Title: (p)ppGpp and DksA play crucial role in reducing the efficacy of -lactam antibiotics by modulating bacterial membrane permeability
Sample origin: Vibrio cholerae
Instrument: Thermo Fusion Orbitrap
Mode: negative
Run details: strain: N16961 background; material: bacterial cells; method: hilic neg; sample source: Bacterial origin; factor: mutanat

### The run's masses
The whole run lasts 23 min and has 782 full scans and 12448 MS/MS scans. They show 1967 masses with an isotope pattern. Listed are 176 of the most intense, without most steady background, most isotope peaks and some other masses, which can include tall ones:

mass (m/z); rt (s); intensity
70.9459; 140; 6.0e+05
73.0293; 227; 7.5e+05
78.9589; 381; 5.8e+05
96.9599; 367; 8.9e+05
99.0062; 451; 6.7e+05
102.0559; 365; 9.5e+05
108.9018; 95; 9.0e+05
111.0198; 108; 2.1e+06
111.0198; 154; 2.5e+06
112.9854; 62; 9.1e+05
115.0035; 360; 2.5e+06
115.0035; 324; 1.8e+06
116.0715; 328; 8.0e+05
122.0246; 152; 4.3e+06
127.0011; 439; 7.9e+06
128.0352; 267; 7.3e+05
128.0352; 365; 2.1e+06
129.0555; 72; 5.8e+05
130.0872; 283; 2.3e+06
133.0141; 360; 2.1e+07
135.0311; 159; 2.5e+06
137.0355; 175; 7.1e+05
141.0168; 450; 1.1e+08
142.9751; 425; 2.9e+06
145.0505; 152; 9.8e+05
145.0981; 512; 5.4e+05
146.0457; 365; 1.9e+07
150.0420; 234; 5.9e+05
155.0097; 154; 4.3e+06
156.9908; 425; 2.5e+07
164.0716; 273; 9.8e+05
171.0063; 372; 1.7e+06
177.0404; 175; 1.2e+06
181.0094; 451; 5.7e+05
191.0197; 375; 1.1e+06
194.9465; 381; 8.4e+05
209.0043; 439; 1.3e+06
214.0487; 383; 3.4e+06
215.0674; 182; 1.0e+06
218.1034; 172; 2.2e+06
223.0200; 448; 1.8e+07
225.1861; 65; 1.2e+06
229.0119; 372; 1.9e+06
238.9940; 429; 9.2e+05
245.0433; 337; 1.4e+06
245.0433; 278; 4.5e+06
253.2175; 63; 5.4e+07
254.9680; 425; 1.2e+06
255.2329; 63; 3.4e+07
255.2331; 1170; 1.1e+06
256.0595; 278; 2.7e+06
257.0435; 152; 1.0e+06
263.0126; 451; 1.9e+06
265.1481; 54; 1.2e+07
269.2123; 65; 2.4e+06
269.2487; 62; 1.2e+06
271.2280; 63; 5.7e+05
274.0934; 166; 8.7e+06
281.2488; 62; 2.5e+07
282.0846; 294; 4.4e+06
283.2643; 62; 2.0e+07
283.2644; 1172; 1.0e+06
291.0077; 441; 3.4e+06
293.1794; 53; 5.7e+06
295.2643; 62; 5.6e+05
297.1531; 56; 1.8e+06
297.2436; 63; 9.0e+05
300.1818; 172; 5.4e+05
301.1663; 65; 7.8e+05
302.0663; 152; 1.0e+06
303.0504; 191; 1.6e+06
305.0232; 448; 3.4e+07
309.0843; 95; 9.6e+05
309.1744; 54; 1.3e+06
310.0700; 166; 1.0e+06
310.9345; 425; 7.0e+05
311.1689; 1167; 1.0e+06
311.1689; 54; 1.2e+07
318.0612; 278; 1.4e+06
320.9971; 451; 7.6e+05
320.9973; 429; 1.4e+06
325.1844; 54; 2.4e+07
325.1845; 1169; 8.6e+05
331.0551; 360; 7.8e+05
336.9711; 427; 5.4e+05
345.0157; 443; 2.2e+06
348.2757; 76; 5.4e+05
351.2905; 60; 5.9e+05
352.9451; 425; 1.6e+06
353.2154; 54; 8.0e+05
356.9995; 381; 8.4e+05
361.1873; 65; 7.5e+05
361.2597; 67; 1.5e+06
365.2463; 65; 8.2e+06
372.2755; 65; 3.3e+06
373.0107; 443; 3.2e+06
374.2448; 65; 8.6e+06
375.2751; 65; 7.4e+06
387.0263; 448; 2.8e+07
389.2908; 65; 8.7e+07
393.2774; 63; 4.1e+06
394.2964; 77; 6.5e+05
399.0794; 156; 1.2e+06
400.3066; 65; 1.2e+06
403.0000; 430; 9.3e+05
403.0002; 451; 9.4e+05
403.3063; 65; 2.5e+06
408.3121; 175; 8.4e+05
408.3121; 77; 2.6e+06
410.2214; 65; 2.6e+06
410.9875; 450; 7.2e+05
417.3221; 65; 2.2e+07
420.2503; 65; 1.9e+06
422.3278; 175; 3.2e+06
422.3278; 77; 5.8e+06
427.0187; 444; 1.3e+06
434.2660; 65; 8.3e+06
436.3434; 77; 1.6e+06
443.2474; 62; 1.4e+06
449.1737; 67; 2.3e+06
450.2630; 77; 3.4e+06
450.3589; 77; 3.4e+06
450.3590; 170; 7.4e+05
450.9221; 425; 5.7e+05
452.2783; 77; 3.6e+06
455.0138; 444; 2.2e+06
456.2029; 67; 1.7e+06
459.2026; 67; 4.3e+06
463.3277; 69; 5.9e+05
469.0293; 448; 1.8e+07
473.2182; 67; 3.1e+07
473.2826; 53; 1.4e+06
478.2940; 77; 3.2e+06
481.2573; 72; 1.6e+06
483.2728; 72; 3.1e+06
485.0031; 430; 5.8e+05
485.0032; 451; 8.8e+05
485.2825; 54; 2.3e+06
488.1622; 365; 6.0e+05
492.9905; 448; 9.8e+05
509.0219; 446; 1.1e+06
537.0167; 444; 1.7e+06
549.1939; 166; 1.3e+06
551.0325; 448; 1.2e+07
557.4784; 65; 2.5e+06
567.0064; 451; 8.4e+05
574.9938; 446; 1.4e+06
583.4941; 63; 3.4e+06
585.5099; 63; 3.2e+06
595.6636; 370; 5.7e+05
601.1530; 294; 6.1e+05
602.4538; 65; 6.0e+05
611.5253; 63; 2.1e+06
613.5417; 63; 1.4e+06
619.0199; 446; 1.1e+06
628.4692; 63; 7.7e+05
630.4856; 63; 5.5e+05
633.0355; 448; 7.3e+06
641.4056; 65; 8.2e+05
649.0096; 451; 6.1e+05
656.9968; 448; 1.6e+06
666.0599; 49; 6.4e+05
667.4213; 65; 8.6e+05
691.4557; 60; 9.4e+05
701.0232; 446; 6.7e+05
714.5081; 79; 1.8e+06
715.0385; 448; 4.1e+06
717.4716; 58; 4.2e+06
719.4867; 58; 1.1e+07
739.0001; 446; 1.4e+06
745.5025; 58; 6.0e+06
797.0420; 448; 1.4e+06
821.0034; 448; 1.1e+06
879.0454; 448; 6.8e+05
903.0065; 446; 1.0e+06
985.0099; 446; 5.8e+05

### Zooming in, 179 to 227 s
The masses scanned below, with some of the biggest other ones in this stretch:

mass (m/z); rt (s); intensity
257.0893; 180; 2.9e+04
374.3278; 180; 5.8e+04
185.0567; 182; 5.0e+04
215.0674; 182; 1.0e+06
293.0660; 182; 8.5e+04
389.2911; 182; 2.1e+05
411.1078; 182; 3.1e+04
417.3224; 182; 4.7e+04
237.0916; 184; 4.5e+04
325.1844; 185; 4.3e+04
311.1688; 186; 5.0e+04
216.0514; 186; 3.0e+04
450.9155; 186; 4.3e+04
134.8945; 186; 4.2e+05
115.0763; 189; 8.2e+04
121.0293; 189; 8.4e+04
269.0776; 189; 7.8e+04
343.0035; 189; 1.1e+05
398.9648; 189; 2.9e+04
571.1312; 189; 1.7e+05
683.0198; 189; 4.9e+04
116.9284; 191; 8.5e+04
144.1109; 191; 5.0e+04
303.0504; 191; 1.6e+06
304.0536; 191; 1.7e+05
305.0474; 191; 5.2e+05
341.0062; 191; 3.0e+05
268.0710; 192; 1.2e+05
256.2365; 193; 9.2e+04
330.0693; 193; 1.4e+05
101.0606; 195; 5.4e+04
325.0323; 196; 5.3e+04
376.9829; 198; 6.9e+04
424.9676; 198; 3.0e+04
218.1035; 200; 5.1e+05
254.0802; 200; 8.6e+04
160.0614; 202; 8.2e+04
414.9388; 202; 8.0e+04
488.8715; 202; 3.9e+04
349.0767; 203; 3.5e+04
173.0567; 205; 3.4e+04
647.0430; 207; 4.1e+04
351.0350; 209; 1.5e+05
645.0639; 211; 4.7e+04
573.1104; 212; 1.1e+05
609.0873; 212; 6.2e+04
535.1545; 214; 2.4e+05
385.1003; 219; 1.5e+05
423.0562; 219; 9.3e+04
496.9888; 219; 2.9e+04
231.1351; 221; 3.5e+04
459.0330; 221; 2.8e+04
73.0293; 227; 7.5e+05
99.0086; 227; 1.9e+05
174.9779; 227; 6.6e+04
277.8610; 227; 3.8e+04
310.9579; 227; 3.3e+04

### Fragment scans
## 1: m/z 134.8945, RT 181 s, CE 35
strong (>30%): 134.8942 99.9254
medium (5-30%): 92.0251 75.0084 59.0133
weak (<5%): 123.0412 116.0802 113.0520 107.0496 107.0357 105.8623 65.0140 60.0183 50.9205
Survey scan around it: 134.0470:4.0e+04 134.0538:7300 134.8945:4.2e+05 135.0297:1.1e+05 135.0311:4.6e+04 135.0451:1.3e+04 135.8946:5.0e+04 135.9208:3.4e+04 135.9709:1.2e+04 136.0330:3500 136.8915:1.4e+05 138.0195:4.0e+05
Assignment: Unknown.

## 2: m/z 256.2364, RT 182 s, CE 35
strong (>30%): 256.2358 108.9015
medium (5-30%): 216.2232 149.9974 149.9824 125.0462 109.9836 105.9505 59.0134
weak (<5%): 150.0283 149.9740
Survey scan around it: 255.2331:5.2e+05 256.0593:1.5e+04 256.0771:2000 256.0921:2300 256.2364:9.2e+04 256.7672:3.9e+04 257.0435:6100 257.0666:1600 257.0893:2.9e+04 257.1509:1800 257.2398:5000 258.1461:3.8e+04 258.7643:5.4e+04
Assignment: Ion formula C16H31O2-; adduct and structure open. The selected precursor is its M+1 isotope peak.

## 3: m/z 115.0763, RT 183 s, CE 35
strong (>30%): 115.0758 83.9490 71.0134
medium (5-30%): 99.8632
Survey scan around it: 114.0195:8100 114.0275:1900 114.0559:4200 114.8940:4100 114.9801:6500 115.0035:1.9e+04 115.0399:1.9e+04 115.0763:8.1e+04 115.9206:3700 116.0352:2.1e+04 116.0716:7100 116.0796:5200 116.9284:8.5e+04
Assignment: Best ion formula, uncertain: C6H11O2-. Estimated probability 0.68.
Annotated peaks: 115.0758 = precursor; 71.0134 = C3H3O2-

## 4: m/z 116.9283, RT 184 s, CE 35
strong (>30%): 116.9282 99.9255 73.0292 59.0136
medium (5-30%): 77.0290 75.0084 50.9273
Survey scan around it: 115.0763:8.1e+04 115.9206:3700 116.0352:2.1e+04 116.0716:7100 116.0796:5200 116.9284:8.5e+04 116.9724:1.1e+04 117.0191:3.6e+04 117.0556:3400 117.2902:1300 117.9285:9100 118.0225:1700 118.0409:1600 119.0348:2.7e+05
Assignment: Unassigned.

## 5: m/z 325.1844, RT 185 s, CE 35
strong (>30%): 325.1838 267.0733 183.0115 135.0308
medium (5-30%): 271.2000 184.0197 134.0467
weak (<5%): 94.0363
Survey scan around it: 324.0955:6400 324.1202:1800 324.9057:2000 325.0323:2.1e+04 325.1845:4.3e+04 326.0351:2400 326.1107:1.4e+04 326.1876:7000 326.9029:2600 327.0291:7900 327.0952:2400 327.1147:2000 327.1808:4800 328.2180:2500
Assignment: Ion formula C18H29O3S-; adduct and structure open. A better scan would help confirm this.

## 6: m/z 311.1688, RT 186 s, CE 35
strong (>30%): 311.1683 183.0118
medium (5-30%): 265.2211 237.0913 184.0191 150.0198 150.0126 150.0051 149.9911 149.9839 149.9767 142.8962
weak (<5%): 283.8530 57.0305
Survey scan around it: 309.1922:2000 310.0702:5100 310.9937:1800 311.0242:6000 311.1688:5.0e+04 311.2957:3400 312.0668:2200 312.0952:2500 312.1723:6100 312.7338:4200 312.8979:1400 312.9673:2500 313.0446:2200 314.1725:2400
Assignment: Ion formula C17H27O3S-; adduct and structure open. A better scan would help confirm this.

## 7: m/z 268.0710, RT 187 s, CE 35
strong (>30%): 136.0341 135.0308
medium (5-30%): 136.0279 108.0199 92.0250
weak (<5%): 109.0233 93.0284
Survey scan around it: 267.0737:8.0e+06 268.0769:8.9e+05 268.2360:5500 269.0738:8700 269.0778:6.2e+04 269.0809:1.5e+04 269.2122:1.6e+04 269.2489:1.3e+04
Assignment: Unknown. The spectrum may be mixed.

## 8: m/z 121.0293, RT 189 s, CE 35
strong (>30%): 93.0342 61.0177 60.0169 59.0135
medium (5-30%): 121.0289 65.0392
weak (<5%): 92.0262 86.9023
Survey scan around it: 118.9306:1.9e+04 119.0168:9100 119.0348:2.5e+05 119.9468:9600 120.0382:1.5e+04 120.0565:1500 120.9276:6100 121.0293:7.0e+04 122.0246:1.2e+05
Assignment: Likely formula C7H6O2 ([M-H]-, ion C7H5O2-).

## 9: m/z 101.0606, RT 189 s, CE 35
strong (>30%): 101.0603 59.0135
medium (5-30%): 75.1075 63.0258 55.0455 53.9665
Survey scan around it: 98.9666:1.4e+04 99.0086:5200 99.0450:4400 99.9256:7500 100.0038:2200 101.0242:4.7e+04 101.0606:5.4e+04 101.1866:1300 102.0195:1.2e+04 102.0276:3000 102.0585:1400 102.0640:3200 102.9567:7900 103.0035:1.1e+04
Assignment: Ion formula C5H9O2-; adduct and structure open. A better scan would help confirm this. Estimated probability 0.98.
Annotated peaks: 101.0603 = precursor; 59.0135 = C2H3O2-

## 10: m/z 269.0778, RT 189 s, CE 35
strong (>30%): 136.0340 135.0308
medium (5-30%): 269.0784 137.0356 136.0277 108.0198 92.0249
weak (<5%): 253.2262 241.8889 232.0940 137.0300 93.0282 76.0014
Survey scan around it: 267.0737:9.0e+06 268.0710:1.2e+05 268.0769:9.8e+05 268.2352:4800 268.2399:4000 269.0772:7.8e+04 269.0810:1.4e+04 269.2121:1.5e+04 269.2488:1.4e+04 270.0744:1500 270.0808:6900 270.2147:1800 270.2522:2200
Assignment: Not annotated.

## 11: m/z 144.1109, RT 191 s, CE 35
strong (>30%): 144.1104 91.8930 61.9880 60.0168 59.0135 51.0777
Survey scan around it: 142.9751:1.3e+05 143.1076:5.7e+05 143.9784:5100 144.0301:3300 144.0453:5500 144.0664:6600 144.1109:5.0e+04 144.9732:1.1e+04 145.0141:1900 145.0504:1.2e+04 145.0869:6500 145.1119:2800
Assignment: Ion formula C8H15O2-; adduct and structure open. The selected precursor is its M+1 isotope peak.

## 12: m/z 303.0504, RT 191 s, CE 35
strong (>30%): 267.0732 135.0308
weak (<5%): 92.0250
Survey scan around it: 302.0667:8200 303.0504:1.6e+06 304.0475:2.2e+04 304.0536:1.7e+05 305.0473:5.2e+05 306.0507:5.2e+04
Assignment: Likely Inosine, O=c1nc[nH]c2c1ncn2C1OC(CO)C(O)C1O (C10H12N4O5, [M+Cl]-). Estimated probability 0.78.
Chance of each structure for C10H12N4O5 [M+Cl]-: 0.78 Inosine, O=c1nc[nH]c2c1ncn2C1OC(CO)C(O)C1O; 0.22 none of these
Annotated peaks: 267.0732 = C10H11N4O5-; 135.0308 = C5H3N4O-

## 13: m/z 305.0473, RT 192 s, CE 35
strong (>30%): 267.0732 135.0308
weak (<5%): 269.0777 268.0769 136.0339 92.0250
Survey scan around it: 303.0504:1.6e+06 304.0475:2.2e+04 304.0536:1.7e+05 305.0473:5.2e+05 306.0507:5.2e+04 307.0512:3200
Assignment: Likely formula C10H13ClN4O5 ([M-H]-, ion C10H12ClN4O5-). The selected precursor is its M+2 isotope peak. Estimated probability 0.90.

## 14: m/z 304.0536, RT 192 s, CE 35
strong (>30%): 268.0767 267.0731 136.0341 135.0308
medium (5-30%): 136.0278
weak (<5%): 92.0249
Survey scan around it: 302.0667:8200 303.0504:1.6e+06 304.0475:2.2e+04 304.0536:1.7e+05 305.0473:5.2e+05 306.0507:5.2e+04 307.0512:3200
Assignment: Likely formula C10H13ClN4O5 ([M-H]-, ion C10H12ClN4O5-). The selected precursor is its M+1 isotope peak. Estimated probability 0.90.

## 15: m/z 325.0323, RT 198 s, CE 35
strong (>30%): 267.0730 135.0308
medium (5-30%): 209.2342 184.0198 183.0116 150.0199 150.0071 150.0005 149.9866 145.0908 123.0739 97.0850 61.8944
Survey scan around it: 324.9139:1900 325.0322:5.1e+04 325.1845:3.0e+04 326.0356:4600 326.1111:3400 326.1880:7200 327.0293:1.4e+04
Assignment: Likely formula C10H13ClN4O5 ([M+Na-2H]-, ion C10H11ClN4NaO5-). This ion alone may not settle the call. Estimated probability 0.90.
Annotated peaks: 267.0730 = C10H11N4O5-; 150.0199 = C7H4NO3-; 150.0071 = C3H5ClN3O2-; 135.0308 = C5H3N4O-

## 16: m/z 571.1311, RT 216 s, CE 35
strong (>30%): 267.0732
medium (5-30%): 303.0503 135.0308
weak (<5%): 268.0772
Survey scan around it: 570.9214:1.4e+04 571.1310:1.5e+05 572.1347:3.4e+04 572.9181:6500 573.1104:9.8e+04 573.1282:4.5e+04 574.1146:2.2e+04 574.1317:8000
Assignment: Ion formula C20H24ClN8O10-; adduct and structure open. This ion alone may not settle the call. Estimated probability 0.95.
Annotated peaks: 135.0308 = C5H3N4O-

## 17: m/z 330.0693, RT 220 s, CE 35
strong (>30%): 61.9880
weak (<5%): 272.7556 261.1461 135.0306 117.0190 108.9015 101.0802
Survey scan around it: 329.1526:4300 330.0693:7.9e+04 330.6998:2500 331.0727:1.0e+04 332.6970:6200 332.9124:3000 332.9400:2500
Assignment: This mass peaks at the same time as that of scan 12, and the two masses fit one molecule, C10H12N4O5, as [M+Cl]- there and [M+NO3]- here. From this scan alone: Unassigned.

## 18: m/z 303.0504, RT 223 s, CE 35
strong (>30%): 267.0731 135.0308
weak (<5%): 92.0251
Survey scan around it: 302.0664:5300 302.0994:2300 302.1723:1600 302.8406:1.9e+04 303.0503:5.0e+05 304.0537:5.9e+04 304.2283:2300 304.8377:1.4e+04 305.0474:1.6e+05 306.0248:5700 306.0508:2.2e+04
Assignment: This mass peaks at the same time as that of scan 15, and the two masses fit one molecule, C10H13ClN4O5, as [M+Na-2H]- there and [M-H]- here. From this scan alone: Likely Inosine, O=c1nc[nH]c2c1ncn2C1OC(CO)C(O)C1O (C10H12N4O5, [M+Cl]-). Estimated probability 0.78.
Chance of each structure for C10H12N4O5 [M+Cl]-: 0.78 Inosine, O=c1nc[nH]c2c1ncn2C1OC(CO)C(O)C1O; 0.22 none of these
Annotated peaks: 267.0731 = C10H11N4O5-; 135.0308 = C5H3N4O-

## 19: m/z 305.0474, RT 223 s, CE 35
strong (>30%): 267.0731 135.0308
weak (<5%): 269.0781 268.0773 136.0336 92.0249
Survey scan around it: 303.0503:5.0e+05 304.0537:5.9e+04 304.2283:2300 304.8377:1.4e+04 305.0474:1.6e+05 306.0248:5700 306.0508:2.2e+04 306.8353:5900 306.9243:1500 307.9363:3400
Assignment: Likely formula C10H13ClN4O5 ([M-H]-, ion C10H12ClN4O5-). The selected precursor is its M+2 isotope peak. Estimated probability 0.83.

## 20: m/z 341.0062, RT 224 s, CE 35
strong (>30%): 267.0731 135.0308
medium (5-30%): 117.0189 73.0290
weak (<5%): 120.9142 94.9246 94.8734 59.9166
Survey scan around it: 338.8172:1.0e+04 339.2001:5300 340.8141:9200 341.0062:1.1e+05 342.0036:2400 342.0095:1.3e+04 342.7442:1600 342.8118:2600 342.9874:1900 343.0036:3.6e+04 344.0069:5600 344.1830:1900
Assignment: Not annotated.

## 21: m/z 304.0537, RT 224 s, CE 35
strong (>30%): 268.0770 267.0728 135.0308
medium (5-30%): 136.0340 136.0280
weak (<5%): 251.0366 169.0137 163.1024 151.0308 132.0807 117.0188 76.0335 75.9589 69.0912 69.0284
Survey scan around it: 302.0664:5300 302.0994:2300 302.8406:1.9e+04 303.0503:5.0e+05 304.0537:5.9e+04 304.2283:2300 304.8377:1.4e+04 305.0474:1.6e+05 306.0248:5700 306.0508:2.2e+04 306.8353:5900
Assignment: Likely formula C10H13ClN4O5 ([M-H]-, ion C10H12ClN4O5-). The selected precursor is its M+1 isotope peak. Estimated probability 0.83.

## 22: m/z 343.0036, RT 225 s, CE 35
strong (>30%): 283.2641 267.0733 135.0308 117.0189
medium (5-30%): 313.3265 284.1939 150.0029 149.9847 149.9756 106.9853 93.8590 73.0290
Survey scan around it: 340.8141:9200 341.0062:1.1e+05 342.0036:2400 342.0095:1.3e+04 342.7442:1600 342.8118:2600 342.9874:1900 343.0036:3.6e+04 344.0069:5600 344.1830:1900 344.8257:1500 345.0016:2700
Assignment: No confident match or formula.

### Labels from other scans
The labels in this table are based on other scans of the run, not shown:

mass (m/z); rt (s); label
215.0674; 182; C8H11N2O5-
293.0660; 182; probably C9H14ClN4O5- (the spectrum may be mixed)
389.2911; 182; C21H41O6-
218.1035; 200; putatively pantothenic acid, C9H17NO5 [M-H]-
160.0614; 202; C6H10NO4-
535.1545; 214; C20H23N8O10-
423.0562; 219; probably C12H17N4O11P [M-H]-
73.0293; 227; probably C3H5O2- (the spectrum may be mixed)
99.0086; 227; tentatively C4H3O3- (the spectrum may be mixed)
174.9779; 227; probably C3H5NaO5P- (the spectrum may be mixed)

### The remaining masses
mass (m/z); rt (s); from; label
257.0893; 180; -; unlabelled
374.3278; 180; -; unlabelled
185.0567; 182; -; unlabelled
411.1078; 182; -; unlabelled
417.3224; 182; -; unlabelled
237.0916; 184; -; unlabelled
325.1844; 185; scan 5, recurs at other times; probably C18H29O3S- (perhaps background, or a peak's tail)
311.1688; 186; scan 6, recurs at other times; probably C17H27O3S- (perhaps background, or a peak's tail)
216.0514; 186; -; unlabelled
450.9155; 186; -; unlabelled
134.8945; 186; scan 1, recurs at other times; unlabelled (perhaps background, or a peak's tail)
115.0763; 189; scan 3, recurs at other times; tentatively C6H11O2- (perhaps background, or a peak's tail)
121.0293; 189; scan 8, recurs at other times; probably C7H6O2 [M-H]- (perhaps background, or a peak's tail)
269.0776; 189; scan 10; unlabelled
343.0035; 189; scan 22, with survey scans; probably an isotope peak of 341.0062
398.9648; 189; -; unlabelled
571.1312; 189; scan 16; probably C20H24ClN8O10-
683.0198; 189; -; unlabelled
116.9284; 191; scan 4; unlabelled
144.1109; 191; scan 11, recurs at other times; perhaps an isotope peak of C8H15O2- (perhaps background, or a peak's tail)
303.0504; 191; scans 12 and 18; likely Inosine, C10H12N4O5 [M+Cl]-
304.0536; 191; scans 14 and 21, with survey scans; probably an isotope peak of 303.0504
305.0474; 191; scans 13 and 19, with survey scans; probably an isotope peak of 303.0504
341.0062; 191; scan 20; unlabelled
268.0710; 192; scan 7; unlabelled
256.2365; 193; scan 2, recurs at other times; perhaps an isotope peak of C16H31O2- (perhaps background, or a peak's tail)
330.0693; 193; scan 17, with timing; probably [M+NO3]- of the molecule that gives 303.0504 (likely Inosine)
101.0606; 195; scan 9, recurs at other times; probably C5H9O2- (perhaps background, or a peak's tail)
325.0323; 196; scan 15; probably C10H13ClN4O5 [M+Na-2H]-
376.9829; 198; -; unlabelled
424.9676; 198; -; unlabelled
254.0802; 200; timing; probably [M+Cl]- of the molecule that gives 218.1035 (putatively pantothenic acid)
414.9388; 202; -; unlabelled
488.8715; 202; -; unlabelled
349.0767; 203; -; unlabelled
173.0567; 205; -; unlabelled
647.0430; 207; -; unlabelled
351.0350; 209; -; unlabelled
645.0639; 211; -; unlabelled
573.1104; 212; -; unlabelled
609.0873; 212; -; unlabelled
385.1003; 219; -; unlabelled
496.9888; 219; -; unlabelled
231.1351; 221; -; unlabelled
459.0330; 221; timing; probably [M+Cl]- of the molecule that gives 423.0562 (C12H17N4O11P)
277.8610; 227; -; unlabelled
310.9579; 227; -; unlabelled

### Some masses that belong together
- At 191 s, 2 masses probably come from one molecule, likely Inosine (C10H12N4O5): 303.0504 [M+Cl]- and 330.0693 [M+NO3]-.
- At 200 s, 2 masses probably come from one molecule, putatively pantothenic acid (C9H17NO5): 218.1035 [M-H]- and 254.0802 [M+Cl]-.
- At 219 s, 2 masses probably come from one molecule, C12H17N4O11P: 423.0562 [M-H]- and 459.0330 [M+Cl]-.